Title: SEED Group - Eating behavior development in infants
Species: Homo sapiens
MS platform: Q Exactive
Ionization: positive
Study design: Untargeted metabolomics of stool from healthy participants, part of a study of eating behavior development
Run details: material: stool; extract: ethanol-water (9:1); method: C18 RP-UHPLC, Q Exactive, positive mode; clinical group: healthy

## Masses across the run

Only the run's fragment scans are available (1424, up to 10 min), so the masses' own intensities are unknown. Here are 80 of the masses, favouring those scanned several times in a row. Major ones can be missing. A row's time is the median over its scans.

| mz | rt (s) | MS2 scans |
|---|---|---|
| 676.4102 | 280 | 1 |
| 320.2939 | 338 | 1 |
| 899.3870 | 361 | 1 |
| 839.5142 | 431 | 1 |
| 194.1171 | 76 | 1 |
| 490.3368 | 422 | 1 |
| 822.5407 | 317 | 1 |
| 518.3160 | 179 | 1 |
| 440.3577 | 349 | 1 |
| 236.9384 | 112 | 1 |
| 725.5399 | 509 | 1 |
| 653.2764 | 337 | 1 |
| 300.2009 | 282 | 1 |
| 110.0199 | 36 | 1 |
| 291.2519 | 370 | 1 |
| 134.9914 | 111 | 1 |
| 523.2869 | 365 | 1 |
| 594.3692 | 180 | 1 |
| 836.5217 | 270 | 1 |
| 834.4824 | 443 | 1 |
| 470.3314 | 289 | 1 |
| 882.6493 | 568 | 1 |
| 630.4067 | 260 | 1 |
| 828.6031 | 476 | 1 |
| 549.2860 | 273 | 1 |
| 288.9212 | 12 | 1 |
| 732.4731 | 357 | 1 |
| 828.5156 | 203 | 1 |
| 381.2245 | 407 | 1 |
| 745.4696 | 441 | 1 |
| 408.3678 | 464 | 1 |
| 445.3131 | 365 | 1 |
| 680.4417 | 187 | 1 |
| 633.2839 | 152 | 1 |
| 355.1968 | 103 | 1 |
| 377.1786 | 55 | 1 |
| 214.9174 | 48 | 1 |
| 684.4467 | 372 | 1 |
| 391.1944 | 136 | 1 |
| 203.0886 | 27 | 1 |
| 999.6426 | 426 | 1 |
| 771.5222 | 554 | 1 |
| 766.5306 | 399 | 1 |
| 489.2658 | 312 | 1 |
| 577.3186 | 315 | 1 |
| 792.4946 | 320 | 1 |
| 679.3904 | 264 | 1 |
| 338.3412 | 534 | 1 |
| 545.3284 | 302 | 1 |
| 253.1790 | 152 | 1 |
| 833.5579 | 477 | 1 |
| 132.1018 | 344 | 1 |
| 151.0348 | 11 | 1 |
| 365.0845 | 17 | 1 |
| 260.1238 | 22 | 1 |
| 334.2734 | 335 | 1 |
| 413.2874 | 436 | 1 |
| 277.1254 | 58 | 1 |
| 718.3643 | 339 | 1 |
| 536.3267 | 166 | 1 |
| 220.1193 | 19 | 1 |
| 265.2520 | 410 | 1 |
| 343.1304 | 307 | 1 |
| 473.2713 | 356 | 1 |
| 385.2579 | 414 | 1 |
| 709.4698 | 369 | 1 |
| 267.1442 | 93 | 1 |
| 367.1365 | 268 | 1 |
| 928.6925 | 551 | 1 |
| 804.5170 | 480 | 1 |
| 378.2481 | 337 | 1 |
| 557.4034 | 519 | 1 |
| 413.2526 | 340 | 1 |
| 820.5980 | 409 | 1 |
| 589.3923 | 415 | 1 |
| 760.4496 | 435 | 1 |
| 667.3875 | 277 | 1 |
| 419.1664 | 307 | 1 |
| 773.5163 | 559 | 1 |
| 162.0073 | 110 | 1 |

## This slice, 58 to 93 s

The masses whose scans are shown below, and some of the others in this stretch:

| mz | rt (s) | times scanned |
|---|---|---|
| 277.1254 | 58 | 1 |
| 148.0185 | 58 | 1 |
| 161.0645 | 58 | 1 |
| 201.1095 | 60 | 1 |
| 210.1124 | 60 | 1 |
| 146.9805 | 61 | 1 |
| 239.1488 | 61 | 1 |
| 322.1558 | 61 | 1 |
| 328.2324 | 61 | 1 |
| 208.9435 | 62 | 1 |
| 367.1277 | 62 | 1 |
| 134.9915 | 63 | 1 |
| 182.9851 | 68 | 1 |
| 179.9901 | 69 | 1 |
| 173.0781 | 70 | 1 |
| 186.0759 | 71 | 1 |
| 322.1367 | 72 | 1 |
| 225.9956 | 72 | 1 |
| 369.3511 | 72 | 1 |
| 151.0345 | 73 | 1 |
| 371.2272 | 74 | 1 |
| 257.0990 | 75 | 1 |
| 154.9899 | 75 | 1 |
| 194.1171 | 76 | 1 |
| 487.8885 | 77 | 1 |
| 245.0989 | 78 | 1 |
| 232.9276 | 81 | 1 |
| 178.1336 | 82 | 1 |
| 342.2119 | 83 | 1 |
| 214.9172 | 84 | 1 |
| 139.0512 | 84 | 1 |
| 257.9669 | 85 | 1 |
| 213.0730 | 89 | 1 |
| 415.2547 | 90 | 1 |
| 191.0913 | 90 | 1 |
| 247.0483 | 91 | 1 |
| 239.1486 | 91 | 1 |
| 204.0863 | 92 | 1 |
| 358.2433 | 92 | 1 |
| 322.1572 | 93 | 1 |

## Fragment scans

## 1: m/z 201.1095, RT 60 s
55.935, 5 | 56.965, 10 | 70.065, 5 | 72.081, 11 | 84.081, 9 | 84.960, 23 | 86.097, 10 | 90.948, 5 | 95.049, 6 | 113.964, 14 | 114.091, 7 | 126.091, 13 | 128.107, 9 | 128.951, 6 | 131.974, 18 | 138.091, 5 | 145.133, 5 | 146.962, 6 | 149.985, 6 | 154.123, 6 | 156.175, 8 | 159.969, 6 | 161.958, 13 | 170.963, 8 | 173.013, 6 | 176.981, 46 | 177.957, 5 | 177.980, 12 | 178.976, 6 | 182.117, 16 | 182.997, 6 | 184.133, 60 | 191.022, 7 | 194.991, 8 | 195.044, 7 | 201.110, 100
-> Fragments with one fitting formula: 128.107 C7H14NO+, 126.091 C7H12NO+, 84.081 C5H10N+, 72.081 C4H10N+, 70.065 C4H8N+. Formula: undetermined. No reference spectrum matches.

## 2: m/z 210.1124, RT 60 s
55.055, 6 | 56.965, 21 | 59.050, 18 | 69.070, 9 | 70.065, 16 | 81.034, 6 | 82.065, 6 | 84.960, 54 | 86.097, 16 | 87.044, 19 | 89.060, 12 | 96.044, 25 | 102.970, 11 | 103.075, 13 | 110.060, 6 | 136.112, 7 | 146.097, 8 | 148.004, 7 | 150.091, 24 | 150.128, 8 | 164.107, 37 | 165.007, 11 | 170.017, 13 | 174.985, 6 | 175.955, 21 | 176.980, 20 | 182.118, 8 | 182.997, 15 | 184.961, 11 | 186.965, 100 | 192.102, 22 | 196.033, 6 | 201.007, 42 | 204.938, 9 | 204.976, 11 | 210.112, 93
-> The ion is C11H16NO3+. A better scan would help confirm this.

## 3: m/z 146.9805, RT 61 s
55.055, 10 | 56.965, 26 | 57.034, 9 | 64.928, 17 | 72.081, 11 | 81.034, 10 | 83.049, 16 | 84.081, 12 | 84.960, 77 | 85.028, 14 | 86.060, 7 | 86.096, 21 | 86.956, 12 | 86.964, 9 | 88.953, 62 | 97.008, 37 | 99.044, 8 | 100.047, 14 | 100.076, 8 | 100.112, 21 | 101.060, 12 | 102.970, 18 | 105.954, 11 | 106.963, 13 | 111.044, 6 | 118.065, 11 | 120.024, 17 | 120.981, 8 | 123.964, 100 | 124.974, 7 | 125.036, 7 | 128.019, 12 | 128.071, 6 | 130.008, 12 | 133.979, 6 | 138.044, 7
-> Formula: undetermined. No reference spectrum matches.

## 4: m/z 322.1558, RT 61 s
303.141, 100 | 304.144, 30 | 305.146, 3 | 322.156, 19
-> Formula: undetermined. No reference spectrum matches.

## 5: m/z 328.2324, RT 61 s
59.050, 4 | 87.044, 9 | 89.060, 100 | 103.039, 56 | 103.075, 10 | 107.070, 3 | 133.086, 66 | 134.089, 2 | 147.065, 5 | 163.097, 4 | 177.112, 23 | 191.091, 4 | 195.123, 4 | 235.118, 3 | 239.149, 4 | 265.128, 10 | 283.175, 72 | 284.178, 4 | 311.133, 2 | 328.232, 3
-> Likely formula C14H30O7 ([M+NH4]+, ion C14H34NO7+). (p = 0.89).
Peak assignments: 59.050 C3H7O+; 87.044 C4H7O2+; 89.060 C4H9O2+; 103.039 C4H7O3+; 103.075 C5H11O2+; 147.065 C6H11O4+; 177.112 C8H17O4+; 195.123 C8H19O5+; 239.149 C10H23O6+ loss of C4H11NO; 283.175 C12H27O7+ loss of C2H7N; 328.232 precursor
Structure candidates for C14H30O7 [M+NH4]+, most likely first: CCOCCOCCOCCOCCOCCOCCO 38%; CCC(O)COCCOCCOCCOCCOCCO 4%; none of these 58%

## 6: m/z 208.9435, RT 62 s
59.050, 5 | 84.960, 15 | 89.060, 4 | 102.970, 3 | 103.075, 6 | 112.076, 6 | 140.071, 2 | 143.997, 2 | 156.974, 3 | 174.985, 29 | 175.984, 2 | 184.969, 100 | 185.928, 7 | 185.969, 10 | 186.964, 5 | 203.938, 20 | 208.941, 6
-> Reads as inorganic or metal-containing ion. (p = 0.80)

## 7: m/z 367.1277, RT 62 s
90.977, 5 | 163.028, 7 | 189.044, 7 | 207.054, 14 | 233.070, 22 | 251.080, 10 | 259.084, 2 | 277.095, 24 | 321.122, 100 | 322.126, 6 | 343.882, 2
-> Neutral losses: CH2O2 to 321.122. Candidate ion formulas, none certain: C12H23N4O7S+, score 0.26. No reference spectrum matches.

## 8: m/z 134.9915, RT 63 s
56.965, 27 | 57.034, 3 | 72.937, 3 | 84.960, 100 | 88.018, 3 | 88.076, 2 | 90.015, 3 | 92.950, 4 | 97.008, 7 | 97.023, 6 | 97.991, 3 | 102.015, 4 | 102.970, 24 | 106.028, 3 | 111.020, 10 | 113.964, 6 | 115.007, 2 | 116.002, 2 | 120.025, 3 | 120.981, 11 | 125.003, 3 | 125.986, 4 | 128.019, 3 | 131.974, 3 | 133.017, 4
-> Reads as inorganic or metal-containing ion. A better scan would help confirm this. (p = 0.78)

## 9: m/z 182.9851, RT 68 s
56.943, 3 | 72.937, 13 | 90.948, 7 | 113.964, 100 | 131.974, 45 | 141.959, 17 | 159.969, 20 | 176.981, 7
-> Reads as inorganic or metal-containing ion. (p = 0.80)

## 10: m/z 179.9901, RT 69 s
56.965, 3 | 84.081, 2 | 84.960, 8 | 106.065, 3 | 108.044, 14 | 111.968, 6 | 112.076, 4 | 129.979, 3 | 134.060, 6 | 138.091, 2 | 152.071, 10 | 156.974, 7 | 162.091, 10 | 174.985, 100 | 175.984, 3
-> Formula: undetermined. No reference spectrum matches.

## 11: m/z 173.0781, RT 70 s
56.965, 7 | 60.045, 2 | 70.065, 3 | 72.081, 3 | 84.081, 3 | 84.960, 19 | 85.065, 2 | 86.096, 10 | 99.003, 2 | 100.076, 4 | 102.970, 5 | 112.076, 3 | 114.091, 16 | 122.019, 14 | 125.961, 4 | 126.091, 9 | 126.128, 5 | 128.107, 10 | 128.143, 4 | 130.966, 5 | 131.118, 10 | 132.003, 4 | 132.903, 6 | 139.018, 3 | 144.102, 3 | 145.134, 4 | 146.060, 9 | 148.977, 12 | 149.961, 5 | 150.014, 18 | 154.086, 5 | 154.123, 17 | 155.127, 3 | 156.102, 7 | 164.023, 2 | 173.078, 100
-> Fragments with one fitting formula: 70.065 C4H8N+. Formula: undetermined. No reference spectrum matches.

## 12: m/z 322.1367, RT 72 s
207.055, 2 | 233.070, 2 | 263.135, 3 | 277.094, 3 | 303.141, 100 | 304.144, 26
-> Tentative composition C13H21N3NaO5+. This ion alone may not settle the call. Much of the strong signal is not assigned to this ion.

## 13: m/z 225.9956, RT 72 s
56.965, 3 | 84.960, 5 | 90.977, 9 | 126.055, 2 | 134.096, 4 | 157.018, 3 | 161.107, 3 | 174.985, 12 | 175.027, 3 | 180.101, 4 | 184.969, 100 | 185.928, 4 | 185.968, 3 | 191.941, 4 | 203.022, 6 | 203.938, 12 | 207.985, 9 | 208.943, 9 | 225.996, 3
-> Reads as inorganic or metal-containing ion. (p = 0.80)

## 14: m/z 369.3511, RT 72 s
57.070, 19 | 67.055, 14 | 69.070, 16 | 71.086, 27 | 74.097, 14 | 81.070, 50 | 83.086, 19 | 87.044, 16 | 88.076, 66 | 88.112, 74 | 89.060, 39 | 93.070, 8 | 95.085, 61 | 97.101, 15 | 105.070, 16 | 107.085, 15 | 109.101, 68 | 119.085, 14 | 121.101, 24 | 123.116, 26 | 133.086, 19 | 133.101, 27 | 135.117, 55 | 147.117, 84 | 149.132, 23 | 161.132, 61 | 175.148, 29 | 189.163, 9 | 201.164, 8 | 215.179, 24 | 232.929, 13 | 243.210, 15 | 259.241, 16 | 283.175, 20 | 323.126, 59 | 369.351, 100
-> Tentatively 5-beta-cholestan-3-beta,6-beta-diol, CC(C)CCCC(C)C1CCC2C3CC(O)C4CC(O)CCC4(C)C3CCC12C or a related isomer (C27H48O2, [M+H-2H2O]+). (p = 0.51). Class: Steroids and steroid derivatives.
Peak assignments: 57.070 C4H9+; 67.055 C5H7+; 69.070 C5H9+; 71.086 C5H11+; 81.070 C6H9+; 83.086 C6H11+; 93.070 C7H9+; 95.085 C7H11+; 97.101 C7H13+; 105.070 C8H9+; 107.085 C8H11+; 109.101 C8H13+; 119.085 C9H11+; 121.101 C9H13+; 123.116 C9H15+; 135.117 C10H15+; 147.117 C11H15+; 149.132 C11H17+; 161.132 C12H17+; 175.148 C13H19+; 189.163 C14H21+; 201.164 C15H21+; 215.179 C16H23+; 243.210 C18H27+; 259.241 C19H31+; 369.351 precursor

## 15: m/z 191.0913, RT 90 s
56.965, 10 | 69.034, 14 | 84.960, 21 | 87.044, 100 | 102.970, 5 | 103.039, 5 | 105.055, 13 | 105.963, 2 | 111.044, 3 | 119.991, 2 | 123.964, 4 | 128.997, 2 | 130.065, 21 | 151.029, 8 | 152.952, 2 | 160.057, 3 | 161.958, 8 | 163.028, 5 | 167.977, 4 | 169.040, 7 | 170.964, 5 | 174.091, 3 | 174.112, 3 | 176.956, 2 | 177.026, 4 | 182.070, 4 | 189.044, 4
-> Likely formula C8H14O5 ([M+H]+, ion C8H15O5+). (p = 0.84).
Peak assignments: 69.034 C4H5O+; 87.044 C4H7O2+; 103.039 C4H7O3+ loss of C4H8O2; 105.055 C4H9O3+ loss of C4H6O2

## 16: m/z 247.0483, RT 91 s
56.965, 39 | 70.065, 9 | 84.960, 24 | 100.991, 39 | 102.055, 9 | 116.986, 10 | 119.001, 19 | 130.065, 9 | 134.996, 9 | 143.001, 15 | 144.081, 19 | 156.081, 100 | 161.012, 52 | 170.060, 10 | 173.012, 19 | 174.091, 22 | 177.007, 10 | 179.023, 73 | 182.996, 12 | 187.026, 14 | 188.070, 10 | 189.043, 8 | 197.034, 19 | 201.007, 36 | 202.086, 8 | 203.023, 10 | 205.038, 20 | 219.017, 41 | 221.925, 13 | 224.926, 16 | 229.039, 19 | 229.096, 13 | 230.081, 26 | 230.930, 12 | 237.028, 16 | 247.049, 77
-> Neutral losses: C2H4 to 219.017, C2H2O to 205.038, C2H6O to 201.007, C6H10O4 to 100.991. Fragments with one fitting formula: 102.055 C4H8NO2+, 70.065 C4H8N+. Formula: undetermined. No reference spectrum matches.

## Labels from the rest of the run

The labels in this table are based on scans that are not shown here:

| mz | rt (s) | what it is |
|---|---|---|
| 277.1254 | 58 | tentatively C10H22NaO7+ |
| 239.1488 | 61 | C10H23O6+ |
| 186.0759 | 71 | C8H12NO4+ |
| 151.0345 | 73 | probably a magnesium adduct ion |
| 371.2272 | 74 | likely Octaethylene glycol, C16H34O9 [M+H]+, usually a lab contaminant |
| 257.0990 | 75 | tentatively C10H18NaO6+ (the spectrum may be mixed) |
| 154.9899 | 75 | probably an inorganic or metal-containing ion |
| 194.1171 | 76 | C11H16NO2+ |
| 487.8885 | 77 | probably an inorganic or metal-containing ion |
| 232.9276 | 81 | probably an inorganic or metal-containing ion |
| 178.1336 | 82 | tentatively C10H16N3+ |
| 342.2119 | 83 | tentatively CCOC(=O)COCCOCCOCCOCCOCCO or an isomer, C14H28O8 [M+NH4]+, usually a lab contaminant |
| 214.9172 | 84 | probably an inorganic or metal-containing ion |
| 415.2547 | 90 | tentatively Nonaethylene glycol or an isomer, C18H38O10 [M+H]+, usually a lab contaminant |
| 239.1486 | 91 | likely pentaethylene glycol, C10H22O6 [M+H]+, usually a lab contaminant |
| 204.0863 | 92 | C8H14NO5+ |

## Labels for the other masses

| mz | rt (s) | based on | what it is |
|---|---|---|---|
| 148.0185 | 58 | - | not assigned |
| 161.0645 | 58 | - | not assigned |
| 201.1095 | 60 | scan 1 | not assigned |
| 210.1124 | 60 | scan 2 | probably C11H16NO3+ |
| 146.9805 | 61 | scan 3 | not assigned |
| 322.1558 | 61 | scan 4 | not assigned |
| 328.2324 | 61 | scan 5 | probably C14H30O7 [M+NH4]+ |
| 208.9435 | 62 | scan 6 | probably an inorganic or metal-containing ion |
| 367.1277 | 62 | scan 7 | not assigned |
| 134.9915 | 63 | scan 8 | probably an inorganic or metal-containing ion |
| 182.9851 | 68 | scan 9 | probably an inorganic or metal-containing ion |
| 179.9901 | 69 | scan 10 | not assigned |
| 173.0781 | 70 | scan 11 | not assigned |
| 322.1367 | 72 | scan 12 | tentatively C13H21N3NaO5+ (the spectrum may be mixed) |
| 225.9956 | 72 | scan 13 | probably an inorganic or metal-containing ion |
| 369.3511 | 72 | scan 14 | tentatively 5-beta-cholestan-3-beta,6-beta-diol or an isomer, C27H48O2 [M+H-2H2O]+ |
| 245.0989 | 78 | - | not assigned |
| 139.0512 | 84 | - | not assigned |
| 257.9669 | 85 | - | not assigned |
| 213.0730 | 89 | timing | probably [M+Na]+ of the molecule that gives 191.0913 (C8H14O5) |
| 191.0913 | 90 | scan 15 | probably C8H14O5 [M+H]+ |
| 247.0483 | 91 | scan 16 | not assigned |
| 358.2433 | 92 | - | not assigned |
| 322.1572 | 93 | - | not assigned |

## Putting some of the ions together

- At 90 s, 2 masses probably come from one molecule, C8H14O5: 191.0913 [M+H]+ and 213.0730 [M+Na]+.